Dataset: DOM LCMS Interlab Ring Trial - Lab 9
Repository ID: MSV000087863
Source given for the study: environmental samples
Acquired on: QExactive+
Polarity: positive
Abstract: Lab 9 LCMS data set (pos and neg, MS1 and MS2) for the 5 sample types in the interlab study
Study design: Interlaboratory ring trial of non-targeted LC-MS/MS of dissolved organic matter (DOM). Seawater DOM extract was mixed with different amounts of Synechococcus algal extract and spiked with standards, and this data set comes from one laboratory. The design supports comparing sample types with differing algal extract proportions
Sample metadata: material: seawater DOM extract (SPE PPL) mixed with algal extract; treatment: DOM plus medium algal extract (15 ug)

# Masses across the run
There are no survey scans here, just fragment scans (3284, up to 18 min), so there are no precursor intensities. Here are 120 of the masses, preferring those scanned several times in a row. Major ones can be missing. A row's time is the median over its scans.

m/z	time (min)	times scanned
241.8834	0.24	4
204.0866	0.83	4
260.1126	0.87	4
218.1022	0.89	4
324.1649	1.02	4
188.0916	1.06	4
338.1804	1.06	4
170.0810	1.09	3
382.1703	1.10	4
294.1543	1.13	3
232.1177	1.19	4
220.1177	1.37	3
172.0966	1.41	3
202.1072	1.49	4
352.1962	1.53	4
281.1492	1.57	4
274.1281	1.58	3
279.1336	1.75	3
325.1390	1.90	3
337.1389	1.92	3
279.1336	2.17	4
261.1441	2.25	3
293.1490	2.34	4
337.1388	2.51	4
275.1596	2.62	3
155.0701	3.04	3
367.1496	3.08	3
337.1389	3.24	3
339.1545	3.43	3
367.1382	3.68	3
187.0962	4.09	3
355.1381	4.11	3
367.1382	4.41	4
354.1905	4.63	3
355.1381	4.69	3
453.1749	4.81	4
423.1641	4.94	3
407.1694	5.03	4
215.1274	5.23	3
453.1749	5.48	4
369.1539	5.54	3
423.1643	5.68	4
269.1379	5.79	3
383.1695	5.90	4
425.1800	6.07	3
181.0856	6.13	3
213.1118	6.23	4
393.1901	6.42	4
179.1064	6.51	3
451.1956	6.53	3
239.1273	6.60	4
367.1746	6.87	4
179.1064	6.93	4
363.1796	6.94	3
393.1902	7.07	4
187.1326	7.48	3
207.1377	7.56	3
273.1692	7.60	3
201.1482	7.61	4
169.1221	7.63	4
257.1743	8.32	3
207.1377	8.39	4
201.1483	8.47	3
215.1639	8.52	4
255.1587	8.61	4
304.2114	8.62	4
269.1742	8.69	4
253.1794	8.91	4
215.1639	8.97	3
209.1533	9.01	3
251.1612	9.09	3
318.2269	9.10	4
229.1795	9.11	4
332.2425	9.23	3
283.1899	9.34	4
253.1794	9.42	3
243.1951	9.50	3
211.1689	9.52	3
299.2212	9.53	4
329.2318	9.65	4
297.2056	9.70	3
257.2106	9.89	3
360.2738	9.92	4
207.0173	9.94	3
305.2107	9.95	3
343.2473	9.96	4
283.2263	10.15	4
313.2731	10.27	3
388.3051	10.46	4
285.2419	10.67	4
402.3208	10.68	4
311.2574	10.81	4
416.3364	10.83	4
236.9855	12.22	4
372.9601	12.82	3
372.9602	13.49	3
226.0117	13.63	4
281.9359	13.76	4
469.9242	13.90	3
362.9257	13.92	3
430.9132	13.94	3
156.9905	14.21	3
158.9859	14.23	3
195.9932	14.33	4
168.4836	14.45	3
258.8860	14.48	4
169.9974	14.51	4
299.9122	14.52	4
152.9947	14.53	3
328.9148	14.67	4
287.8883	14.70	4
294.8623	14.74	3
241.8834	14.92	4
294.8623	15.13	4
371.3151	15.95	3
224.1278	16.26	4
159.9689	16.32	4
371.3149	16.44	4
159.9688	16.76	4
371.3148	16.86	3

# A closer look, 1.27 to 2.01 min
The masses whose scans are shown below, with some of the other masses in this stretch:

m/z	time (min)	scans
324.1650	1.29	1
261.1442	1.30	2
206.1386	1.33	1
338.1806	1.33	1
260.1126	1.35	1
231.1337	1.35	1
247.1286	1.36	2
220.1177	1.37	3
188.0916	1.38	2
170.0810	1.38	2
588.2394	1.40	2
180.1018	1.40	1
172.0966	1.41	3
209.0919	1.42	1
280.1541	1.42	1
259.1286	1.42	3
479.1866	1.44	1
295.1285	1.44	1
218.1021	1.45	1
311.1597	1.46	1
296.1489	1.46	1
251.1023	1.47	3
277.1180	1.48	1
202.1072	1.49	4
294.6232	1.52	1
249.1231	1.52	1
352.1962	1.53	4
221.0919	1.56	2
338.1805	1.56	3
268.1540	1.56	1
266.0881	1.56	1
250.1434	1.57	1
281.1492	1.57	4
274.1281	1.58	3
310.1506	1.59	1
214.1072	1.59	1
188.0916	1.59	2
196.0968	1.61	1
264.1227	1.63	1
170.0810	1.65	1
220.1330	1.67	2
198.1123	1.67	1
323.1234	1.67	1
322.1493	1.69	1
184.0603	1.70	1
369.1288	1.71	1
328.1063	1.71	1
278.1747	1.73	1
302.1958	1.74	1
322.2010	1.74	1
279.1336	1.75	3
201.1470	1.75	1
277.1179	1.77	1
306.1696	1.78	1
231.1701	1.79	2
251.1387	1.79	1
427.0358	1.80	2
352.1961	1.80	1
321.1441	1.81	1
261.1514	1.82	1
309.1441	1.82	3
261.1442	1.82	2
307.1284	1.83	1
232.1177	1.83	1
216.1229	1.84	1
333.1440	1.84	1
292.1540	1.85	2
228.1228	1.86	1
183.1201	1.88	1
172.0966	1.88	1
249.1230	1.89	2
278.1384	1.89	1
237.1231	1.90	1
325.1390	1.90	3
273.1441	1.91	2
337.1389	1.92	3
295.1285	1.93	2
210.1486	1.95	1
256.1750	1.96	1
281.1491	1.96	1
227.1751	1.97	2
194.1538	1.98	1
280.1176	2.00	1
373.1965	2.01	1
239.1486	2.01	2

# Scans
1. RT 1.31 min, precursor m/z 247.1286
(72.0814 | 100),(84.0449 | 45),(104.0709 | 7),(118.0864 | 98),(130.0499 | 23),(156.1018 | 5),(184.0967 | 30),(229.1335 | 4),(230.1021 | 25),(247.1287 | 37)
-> Tentatively gamma-glutamylvaline, CC(C)C(NC(=O)CCC(N)C(=O)O)C(=O)O (C10H18N2O5, [M+H]+). Estimated probability 0.70.
Peak assignments:
- 72.0814 C4H10N+
- 84.0449 C4H6NO+
- 104.0709 C4H10NO2+
- 118.0864 C5H12NO2+
- 130.0499 C5H8NO3+
- 156.1018 C8H14NO2+
- 184.0967 C9H14NO3+
- 230.1021 C10H16NO5+
- 247.1287 C10H19N2O5+ (precursor)
Ranked candidates for C10H18N2O5 [M+H]+:
- gamma-glutamylvaline, CC(C)C(NC(=O)CCC(N)C(=O)O)C(=O)O 0.70
- 2-amino-5-[[(1S)-1-carboxybutyl]amino]-5-oxopentanoic acid, CCCC(NC(=O)CCC(N)C(=O)O)C(=O)O 0.04
- not listed 0.26

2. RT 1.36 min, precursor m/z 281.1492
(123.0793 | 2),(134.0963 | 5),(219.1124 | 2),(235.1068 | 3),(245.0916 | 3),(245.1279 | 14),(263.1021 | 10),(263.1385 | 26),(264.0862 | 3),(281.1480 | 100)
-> Mass differences fit H2O to 263.1385, 2 H2O to 245.1279. Low-mass fragments fit 134.0963 C9H12N+. No formula scored well. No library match.

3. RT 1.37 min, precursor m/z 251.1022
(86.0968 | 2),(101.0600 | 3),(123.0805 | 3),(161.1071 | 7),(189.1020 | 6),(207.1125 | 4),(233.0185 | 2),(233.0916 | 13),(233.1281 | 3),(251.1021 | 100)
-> Ion formula C12H15N2O4+; adduct and structure open. Estimated probability 1.00.
Peak assignments:
- 101.0600 C5H9O2+
- 123.0805 C8H11O+
- 161.1071 C10H13N2+
- 189.1020 C11H13N2O+
- 207.1125 C11H15N2O2+
- 251.1021 C12H15N2O4+ (precursor)

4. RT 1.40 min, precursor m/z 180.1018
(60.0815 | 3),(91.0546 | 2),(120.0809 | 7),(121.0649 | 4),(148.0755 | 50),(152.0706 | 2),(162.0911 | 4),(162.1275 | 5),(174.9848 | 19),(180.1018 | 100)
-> Likely formula C10H13NO2 ([M+H]+, ion C10H14NO2+). Estimated probability 0.84.
Peak assignments:
- 60.0815 C3H10N+
- 120.0809 C8H10N+
- 121.0649 C8H9O+
- 148.0755 C9H10NO+
- 152.0706 C8H10NO2+
- 162.0911 C10H12NO+
- 180.1018 C10H14NO2+ (precursor)

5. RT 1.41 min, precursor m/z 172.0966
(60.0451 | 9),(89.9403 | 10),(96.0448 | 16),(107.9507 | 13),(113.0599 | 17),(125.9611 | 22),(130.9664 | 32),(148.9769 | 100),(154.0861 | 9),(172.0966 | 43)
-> Tentative composition C8H14NO3+. Much of the strong signal is not assigned to this ion.

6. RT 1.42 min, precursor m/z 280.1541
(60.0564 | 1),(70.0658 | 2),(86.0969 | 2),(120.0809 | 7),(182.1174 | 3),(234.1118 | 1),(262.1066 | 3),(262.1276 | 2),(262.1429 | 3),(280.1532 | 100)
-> Low-mass fragments fit 120.0809 C8H10N+, 86.0969 C5H12N+. No formula scored well. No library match.

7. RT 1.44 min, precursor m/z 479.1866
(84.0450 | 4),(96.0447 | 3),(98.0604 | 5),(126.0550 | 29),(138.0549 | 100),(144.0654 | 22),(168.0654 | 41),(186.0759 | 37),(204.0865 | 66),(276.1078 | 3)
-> Likely (NAG)(NAM)-None, CC(=O)NC1C(OC2C(CO)OC(O)C(NC(C)=O)C2OC(C)C(=O)O)OC(CO)C(O)C1O or a close isomer (C19H32N2O13, [M+H-H2O]+). Estimated probability 0.82. Class: Organooxygen compounds.
Peak assignments:
- 84.0450 C4H6NO+
- 98.0604 C5H8NO+
- 126.0550 C6H8NO2+
- 138.0549 C7H8NO2+
- 144.0654 C6H10NO3+
- 168.0654 C8H10NO3+
- 186.0759 C8H12NO4+
- 204.0865 C8H14NO5+
Ranked candidates:
- (NAG)(NAM)-None, CC(=O)NC1C(OC2C(CO)OC(O)C(NC(C)=O)C2OC(C)C(=O)O)OC(CO)C(O)C1O as [M+H-H2O]+ 0.43
- (NAG)(anNAM)-None, CC(=O)NC1C(OC2C3COC(O3)C(NC(C)=O)C2OC(C)C(=O)O)OC(CO)C(O)C1O as [M+H]+ 0.07
- beta-MurNAc-(1->4)-GlcpNAc, CC(=O)NC1C(O)OC(CO)C(OC2OC(CO)C(O)C(OC(C)C(=O)O)C2NC(C)=O)C1O as [M+H-H2O]+ 0.07
- CC(=O)NC1C(OC(=O)C(C)OC2C(O)C(CO)OC(O)C2NC(C)=O)OC(CO)C(O)C1O as [M+H-H2O]+ 0.03
- not listed 0.40

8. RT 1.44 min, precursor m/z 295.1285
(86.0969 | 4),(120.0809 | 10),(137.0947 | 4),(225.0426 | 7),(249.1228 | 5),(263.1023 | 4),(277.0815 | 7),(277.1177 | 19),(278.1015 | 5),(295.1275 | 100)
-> Mass differences fit CH4O to 263.1023. Low-mass fragments fit 120.0809 C8H10N+, 86.0969 C5H12N+. No formula scored well. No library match.

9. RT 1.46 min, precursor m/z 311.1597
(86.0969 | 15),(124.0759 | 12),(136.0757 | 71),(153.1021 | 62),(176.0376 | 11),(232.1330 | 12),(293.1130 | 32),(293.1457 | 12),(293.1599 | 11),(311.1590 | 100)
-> Likely formula C15H22N2O5 ([M+H]+, ion C15H23N2O5+). Estimated probability 0.85.
Peak assignments:
- 86.0969 C5H12N+
- 124.0759 C7H10NO+
- 136.0757 C8H10NO+
- 153.1021 C8H13N2O+
- 232.1330 C14H18NO2+
- 311.1590 C15H23N2O5+ (precursor)
Ranked candidates for C15H22N2O5 [M+H]+:
- NCCCCC(NC(Cc1ccc(O)cc1)C(=O)O)C(=O)O 0.21
- NC(CCCCNC(Cc1ccc(O)cc1)C(=O)O)C(=O)O 0.08
- not listed 0.71

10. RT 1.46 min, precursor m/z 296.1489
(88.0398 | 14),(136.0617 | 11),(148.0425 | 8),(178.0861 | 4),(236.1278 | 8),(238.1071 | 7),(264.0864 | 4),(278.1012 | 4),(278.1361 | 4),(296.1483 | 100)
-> Tentative composition C15H22NO5+. Estimated probability 0.79.
Peak assignments:
- 88.0398 C3H6NO2+
- 136.0617 C4H10NO4+
- 178.0861 C10H12NO2+
- 236.1278 C13H18NO3+
- 238.1071 C12H16NO4+
- 296.1483 C15H22NO5+ (precursor)

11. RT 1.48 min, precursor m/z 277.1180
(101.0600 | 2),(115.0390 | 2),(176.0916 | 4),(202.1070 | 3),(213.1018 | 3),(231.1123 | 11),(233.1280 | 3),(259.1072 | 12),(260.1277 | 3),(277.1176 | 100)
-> Ion formula C14H17N2O4+; adduct and structure open. Estimated probability 1.00.
Peak assignments:
- 101.0600 C5H9O2+
- 115.0390 C5H7O3+
- 213.1018 C13H13N2O+
- 231.1123 C13H15N2O2+
- 233.1280 C13H17N2O2+
- 277.1176 C14H17N2O4+ (precursor)

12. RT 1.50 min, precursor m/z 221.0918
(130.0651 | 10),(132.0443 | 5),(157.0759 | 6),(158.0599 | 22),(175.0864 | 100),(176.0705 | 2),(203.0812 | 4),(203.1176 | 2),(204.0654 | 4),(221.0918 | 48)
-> Tentatively Oxindolylalanine, NC(CC1C(=O)Nc2ccccc21)C(=O)O (C11H12N2O3, [M+H]+). Estimated probability 0.64. Class: Indoles and derivatives.
Peak assignments:
- 130.0651 C9H8N+
- 132.0443 C8H6NO+
- 157.0759 C10H9N2+
- 158.0599 C10H8NO+
- 175.0864 C10H11N2O+
- 203.0812 C11H11N2O2+
- 204.0654 C11H10NO3+
- 221.0918 C11H13N2O3+ (precursor)
Ranked candidates for C11H12N2O3 [M+H]+:
- Oxindolylalanine, NC(CC1C(=O)Nc2ccccc21)C(=O)O 0.64
- O=C(O)C1CC2c3ccccc3NOC2N1 0.04
- 2-(3-amino-2-oxo-3,4-dihydro-1H-quinolin-4-yl)acetic acid, NC1C(=O)Nc2ccccc2C1CC(=O)O 0.04
- O=C(O)C1CC2(O)c3ccccc3NC2N1 0.03
- not listed 0.25

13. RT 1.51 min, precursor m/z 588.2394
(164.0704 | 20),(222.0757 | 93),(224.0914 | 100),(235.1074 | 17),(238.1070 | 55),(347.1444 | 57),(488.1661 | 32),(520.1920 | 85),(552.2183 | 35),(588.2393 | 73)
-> No formula scored well. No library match.

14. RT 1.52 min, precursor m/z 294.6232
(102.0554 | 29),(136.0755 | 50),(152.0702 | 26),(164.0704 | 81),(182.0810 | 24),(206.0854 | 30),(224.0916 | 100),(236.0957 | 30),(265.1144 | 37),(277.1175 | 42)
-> No formula scored well. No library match.

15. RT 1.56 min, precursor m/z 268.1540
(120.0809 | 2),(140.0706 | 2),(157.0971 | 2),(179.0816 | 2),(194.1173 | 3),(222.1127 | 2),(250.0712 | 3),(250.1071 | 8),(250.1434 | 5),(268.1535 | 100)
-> Likely formula C14H21NO4 ([M+H]+, ion C14H22NO4+). Estimated probability 0.81.
Peak assignments:
- 120.0809 C8H10N+
- 140.0706 C7H10NO2+
- 194.1173 C11H16NO2+
- 222.1127 C12H16NO3+
- 250.1434 C14H20NO3+
- 268.1535 C14H22NO4+ (precursor)

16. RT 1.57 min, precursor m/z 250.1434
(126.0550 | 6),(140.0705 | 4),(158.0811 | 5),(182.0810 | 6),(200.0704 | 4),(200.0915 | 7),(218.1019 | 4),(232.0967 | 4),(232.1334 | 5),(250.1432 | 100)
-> Ion formula C14H20NO3+; adduct and structure open. Estimated probability 1.00.
Peak assignments:
- 126.0550 C6H8NO2+
- 140.0705 C7H10NO2+
- 158.0811 C7H12NO3+
- 182.0810 C9H12NO3+
- 232.1334 C14H18NO2+
- 250.1432 C14H20NO3+ (precursor)

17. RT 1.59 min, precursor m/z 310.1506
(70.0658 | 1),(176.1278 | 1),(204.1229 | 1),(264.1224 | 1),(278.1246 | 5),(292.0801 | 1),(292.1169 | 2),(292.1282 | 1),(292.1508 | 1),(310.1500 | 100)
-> Mass differences fit CH4O to 278.1246. No formula scored well. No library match.

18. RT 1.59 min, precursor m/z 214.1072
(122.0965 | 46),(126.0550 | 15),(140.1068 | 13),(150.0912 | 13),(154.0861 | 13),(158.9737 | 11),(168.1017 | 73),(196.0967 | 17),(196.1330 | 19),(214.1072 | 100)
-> Tentatively kainic acid, C=C(C)C1CNC(C(=O)O)C1CC(=O)O (C10H15NO4, [M+H]+). Estimated probability 0.60.
Peak assignments:
- 122.0965 C8H12N+
- 126.0550 C6H8NO2+
- 140.1068 C8H14NO+
- 150.0912 C9H12NO+
- 154.0861 C8H12NO2+
- 168.1017 C9H14NO2+
- 196.0967 C10H14NO3+
- 214.1072 C10H16NO4+ (precursor)
Ranked candidates for C10H15NO4 [M+H]+:
- kainic acid, C=C(C)C1CNC(C(=O)O)C1CC(=O)O 0.60
- CC1(C)OC(=O)CC2C(C(=O)O)NCC21 0.07
- O=C(O)CC1C(C(=O)O)NCC1C1CC1 0.05
- not listed 0.28

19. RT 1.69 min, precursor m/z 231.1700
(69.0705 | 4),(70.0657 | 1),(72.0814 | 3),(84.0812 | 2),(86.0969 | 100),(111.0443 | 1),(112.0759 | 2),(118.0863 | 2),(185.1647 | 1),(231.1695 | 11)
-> [M+H]+ of C11H22N2O3; a weak lead is H-Ile-Val-OH, CCC(C)C(N)C(=O)NC(C(=O)O)C(C)C or something close to it. Estimated probability 0.52.
Peak assignments:
- 86.0969 C5H12N+
- 231.1695 C11H23N2O3+ (precursor)

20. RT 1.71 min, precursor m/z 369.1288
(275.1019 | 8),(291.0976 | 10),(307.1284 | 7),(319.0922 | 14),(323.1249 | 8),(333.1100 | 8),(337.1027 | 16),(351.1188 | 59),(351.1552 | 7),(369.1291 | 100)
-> Likely formula C16H20N2O8 ([M+H]+, ion C16H21N2O8+). Estimated probability 0.83.
Peak assignments:
- 291.0976 C14H15N2O5+
- 319.0922 C15H15N2O6+
- 323.1249 C15H19N2O6+
- 351.1188 C16H19N2O7+
- 369.1291 C16H21N2O8+ (precursor)

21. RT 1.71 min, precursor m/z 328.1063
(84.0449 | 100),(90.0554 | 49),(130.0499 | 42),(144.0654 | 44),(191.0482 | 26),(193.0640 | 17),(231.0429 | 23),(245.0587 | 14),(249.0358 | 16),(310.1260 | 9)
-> Low-mass fragments fit 144.0654 C6H10NO3+, 130.0499 C5H8NO3+, 90.0554 C3H8NO2+, 84.0449 C4H6NO+. No formula scored well. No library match.

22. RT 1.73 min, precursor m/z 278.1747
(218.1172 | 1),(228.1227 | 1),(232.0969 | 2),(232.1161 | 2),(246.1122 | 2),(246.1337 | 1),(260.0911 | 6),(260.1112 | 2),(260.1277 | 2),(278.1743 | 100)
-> Tentative composition C16H24NO3+. The call may need more than this one scan.

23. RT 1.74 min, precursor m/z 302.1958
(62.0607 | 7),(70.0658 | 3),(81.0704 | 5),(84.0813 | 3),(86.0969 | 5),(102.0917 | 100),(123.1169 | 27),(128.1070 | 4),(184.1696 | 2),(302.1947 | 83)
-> Ranked ion formulas (unconfirmed): C15H28NO5+ 0.89. If right, neutral C15H27NO5, [M+H]+. If C15H28NO5+: fragment formulas: 123.1169 C9H15+, 102.0917 C5H12NO+, 86.0969 C5H12N+, 81.0704 C6H9+, 62.0607 C2H8NO+. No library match.

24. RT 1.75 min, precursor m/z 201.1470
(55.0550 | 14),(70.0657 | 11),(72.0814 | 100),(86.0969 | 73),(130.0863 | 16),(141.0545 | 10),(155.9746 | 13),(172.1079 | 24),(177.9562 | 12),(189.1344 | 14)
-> Low-mass fragments fit 130.0863 C6H12NO2+. No formula scored well. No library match.

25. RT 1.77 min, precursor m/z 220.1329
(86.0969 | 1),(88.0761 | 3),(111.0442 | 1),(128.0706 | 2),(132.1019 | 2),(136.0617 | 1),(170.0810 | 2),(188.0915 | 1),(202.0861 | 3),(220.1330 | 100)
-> Likely formula C13H17NO2 ([M+H]+, ion C13H18NO2+). This scan alone may not settle the call. Estimated probability 0.75.
Peak assignments:
- 86.0969 C5H12N+
- 88.0761 C4H10NO+
- 111.0442 C6H7O2+
- 128.0706 C6H10NO2+
- 132.1019 C6H14NO2+
- 220.1330 C13H18NO2+ (precursor)

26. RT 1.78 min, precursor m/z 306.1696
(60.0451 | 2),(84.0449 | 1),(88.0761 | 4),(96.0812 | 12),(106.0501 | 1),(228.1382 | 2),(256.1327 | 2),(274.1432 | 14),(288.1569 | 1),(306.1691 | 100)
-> Likely formula C17H23NO4 ([M+H]+, ion C17H24NO4+). Estimated probability 0.76.
Peak assignments:
- 60.0451 C2H6NO+
- 84.0449 C4H6NO+
- 88.0761 C4H10NO+
- 96.0812 C6H10N+
- 106.0501 C3H8NO3+
- 228.1382 C15H18NO+
- 306.1691 C17H24NO4+ (precursor)
Ranked candidates for C17H23NO4 [M+H]+:
- COC1CC=C2CCN3CCCC4(O)COC(=O)C=C4C23C1 0.18
- not listed 0.82

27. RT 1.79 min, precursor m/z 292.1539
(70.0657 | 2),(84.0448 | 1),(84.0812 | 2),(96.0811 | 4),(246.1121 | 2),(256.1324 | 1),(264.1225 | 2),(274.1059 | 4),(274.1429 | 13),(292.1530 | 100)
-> Mass differences fit C2H4 to 264.1225, C2H6O to 246.1121. Low-mass fragments fit 96.0811 C6H10N+, 84.0812 C5H10N+, 84.0448 C4H6NO+, 70.0657 C4H8N+. No formula scored well. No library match.

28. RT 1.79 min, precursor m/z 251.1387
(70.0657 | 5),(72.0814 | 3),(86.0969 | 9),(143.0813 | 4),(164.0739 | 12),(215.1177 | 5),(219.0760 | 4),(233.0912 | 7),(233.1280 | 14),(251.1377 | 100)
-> Mass differences fit H2O to 233.1280, 2 H2O to 215.1177. Low-mass fragments fit 86.0969 C5H12N+, 72.0814 C4H10N+, 70.0657 C4H8N+. No formula scored well. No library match.

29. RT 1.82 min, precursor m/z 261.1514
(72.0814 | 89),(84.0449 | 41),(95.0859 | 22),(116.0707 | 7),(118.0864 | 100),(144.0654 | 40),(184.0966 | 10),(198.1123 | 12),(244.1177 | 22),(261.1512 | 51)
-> Low-mass fragments fit 95.0859 C7H11+. No formula scored well. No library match.

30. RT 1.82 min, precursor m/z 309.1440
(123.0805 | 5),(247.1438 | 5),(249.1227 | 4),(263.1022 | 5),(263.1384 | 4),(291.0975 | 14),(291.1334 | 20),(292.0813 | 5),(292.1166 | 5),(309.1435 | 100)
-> Ion formula C15H21N2O5+; adduct and structure open.

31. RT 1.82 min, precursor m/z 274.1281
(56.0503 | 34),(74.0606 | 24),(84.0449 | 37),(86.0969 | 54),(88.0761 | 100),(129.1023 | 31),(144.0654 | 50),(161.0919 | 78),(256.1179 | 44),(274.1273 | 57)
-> Likely formula C12H19NO6 ([M+H]+, ion C12H20NO6+). Estimated probability 0.81.
Peak assignments:
- 56.0503 C3H6N+
- 74.0606 C3H8NO+
- 84.0449 C4H6NO+
- 86.0969 C5H12N+
- 88.0761 C4H10NO+
- 144.0654 C6H10NO3+
- 256.1179 C12H18NO5+
- 274.1273 C12H20NO6+ (precursor)

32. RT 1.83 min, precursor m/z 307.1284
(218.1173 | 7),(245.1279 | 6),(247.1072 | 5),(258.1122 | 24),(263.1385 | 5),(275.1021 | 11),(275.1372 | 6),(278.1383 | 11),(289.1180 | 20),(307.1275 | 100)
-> Mass differences fit H2O to 289.1180, CH4O to 275.1021, CO2 to 263.1385, C2H4O2 to 247.1072. No formula scored well. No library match.

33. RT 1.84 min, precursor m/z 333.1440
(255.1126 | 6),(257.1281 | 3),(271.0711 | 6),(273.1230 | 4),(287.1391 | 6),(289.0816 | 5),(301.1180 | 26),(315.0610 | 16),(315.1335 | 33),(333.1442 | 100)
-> Likely formula C17H20N2O5 ([M+H]+, ion C17H21N2O5+). Estimated probability 0.86.
Peak assignments:
- 255.1126 C15H15N2O2+
- 257.1281 C15H17N2O2+
- 271.0711 C14H11N2O4+
- 273.1230 C15H17N2O3+
- 287.1391 C16H19N2O3+
- 289.0816 C14H13N2O5+
- 301.1180 C16H17N2O4+
- 333.1442 C17H21N2O5+ (precursor)

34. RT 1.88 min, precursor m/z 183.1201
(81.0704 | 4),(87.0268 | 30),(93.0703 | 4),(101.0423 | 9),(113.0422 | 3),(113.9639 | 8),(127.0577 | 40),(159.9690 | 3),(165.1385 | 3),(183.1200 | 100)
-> Tentative composition C11H19S+. Estimated probability 0.76.
Peak assignments:
- 81.0704 C6H9+
- 87.0268 C4H7S+
- 93.0703 C7H9+
- 101.0423 C5H9S+
- 113.0422 C6H9S+
- 127.0577 C7H11S+
- 183.1200 C11H19S+ (precursor)

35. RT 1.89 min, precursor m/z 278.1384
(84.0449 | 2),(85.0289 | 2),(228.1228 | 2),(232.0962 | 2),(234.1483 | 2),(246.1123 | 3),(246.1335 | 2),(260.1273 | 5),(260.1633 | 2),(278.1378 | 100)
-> Ion formula C15H20NO4+; adduct and structure open. Estimated probability 0.98.
Peak assignments:
- 84.0449 C4H6NO+
- 85.0289 C4H5O2+
- 228.1228 C11H18NO4+
- 246.1123 C14H16NO3+
- 278.1378 C15H20NO4+ (precursor)

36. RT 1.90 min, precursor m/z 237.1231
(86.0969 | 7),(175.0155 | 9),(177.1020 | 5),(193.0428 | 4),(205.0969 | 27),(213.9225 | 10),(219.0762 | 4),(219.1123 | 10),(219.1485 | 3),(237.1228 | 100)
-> Likely formula C12H16N2O3 ([M+H]+, ion C12H17N2O3+). Estimated probability 0.83.
Peak assignments:
- 86.0969 C5H12N+
- 177.1020 C10H13N2O+
- 205.0969 C11H13N2O2+
- 219.1123 C12H15N2O2+
- 237.1228 C12H17N2O3+ (precursor)

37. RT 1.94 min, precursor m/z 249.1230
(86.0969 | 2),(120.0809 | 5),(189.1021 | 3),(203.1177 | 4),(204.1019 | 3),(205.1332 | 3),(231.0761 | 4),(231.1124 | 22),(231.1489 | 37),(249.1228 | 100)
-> Ion formula C13H17N2O3+; adduct and structure open.

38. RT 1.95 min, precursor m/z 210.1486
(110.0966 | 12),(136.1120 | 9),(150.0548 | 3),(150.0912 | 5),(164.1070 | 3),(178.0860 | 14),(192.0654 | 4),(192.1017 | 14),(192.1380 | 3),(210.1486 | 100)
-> Ion formula C12H20NO2+; adduct and structure open. Estimated probability 0.97.
Peak assignments:
- 110.0966 C7H12N+
- 136.1120 C9H14N+
- 150.0912 C9H12NO+
- 164.1070 C10H14NO+
- 192.1380 C12H18NO+
- 210.1486 C12H20NO2+ (precursor)

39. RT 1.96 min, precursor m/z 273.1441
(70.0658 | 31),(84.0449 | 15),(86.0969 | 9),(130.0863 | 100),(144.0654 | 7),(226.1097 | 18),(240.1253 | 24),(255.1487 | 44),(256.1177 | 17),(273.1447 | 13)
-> Likely formula C12H20N2O5 ([M+H]+, ion C12H21N2O5+). Estimated probability 0.90.
Peak assignments:
- 70.0658 C4H8N+
- 84.0449 C4H6NO+
- 86.0969 C5H12N+
- 130.0863 C6H12NO2+
- 144.0654 C6H10NO3+
- 256.1177 C12H18NO5+
- 273.1447 C12H21N2O5+ (precursor)
Ranked candidates for C12H20N2O5 [M+H]+:
- COC(=O)C(N)CCC(=O)N1CCCC1C(=O)OC (in silico) 0.17
- not listed 0.83

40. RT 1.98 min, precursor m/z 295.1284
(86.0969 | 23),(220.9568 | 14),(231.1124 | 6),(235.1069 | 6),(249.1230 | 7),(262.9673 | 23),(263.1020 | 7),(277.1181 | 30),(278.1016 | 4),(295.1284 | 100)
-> Likely formula C14H18N2O5 ([M+H]+, ion C14H19N2O5+). This scan alone may not settle the call. Estimated probability 0.82.
Peak assignments:
- 86.0969 C5H12N+
- 231.1124 C13H15N2O2+
- 249.1230 C13H17N2O3+
- 277.1181 C14H17N2O4+
- 295.1284 C14H19N2O5+ (precursor)
Ranked candidates for C14H18N2O5 [M+H]+:
- NC(=O)CCC(NC(Cc1ccccc1)C(=O)O)C(=O)O 0.11
- Aspartame, COC(=O)C(Cc1ccccc1)NC(=O)C(N)CC(=O)O 0.06
- not listed 0.83

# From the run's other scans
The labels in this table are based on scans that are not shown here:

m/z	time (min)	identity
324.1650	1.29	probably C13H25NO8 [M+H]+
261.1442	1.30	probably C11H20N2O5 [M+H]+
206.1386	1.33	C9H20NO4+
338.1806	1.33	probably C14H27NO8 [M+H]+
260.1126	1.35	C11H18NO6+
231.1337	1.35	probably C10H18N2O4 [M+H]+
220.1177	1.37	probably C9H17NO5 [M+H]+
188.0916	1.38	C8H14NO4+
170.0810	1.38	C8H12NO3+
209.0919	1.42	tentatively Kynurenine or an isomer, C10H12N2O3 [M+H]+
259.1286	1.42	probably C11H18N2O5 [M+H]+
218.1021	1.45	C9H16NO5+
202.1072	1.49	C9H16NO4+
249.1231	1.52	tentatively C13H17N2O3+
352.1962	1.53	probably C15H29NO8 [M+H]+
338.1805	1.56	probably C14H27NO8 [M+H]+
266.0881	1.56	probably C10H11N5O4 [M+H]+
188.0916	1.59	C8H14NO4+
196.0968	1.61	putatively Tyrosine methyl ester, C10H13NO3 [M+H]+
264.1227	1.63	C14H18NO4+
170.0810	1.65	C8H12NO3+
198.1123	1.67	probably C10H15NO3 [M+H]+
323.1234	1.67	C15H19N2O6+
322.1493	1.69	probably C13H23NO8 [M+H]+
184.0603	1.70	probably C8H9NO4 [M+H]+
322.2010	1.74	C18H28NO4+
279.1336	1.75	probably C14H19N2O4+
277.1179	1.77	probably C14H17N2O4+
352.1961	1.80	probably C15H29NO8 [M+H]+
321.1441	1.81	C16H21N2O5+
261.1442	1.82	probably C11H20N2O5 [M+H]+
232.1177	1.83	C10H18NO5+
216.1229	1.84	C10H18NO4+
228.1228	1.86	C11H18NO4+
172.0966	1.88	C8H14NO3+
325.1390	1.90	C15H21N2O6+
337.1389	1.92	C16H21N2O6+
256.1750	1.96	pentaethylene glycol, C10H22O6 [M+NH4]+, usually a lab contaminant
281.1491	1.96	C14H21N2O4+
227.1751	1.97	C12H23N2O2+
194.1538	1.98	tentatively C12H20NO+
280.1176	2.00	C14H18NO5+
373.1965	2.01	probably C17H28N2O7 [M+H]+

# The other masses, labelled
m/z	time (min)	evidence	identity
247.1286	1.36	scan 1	tentatively gamma-glutamylvaline, C10H18N2O5 [M+H]+
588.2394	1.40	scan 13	no label
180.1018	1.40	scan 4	probably C10H13NO2 [M+H]+
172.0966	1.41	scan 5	tentatively C8H14NO3+ (the spectrum may be mixed)
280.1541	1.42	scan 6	no label
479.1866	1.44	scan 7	likely (NAG)(NAM)-None or an isomer, C19H32N2O13 [M+H-H2O]+
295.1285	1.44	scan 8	no label
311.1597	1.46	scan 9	probably C15H22N2O5 [M+H]+
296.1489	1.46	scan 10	tentatively C15H22NO5+
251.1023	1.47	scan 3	C12H15N2O4+
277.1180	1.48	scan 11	C14H17N2O4+
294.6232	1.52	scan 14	no label
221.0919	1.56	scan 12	tentatively Oxindolylalanine, C11H12N2O3 [M+H]+
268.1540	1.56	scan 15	probably C14H21NO4 [M+H]+
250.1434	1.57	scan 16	C14H20NO3+
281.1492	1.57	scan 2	no label
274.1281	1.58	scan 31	probably C12H19NO6 [M+H]+
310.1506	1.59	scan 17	no label
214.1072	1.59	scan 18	tentatively kainic acid, C10H15NO4 [M+H]+
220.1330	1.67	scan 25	probably C13H17NO2 [M+H]+
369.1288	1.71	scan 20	probably C16H20N2O8 [M+H]+
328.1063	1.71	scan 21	no label
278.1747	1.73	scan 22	tentatively C16H24NO3+
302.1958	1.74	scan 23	no label
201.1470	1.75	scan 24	no label
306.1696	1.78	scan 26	probably C17H23NO4 [M+H]+
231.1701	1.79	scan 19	tentatively H-Ile-Val-OH or an isomer, C11H22N2O3 [M+H]+
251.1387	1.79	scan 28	no label
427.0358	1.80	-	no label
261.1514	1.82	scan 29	no label
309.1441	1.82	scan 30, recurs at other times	probably C15H21N2O5+ (perhaps background, or a peak's tail)
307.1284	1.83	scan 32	no label
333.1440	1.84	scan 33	probably C17H20N2O5 [M+H]+
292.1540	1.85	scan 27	no label
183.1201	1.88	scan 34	tentatively C11H19S+
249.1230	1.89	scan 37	probably C13H17N2O3+
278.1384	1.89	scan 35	C15H20NO4+
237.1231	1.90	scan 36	probably C12H16N2O3 [M+H]+
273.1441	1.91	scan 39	probably C12H20N2O5 [M+H]+
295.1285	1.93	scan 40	probably C14H18N2O5 [M+H]+
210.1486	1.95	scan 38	C12H20NO2+
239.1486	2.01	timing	probably [M+H]+ of the molecule that gives 256.1750 (pentaethylene glycol), usually a lab contaminant

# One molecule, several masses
- At 1.96 min, 2 masses probably come from one molecule, pentaethylene glycol (C10H22O6), usually a lab contaminant: 256.1750 [M+NH4]+ and 239.1486 [M+H]+.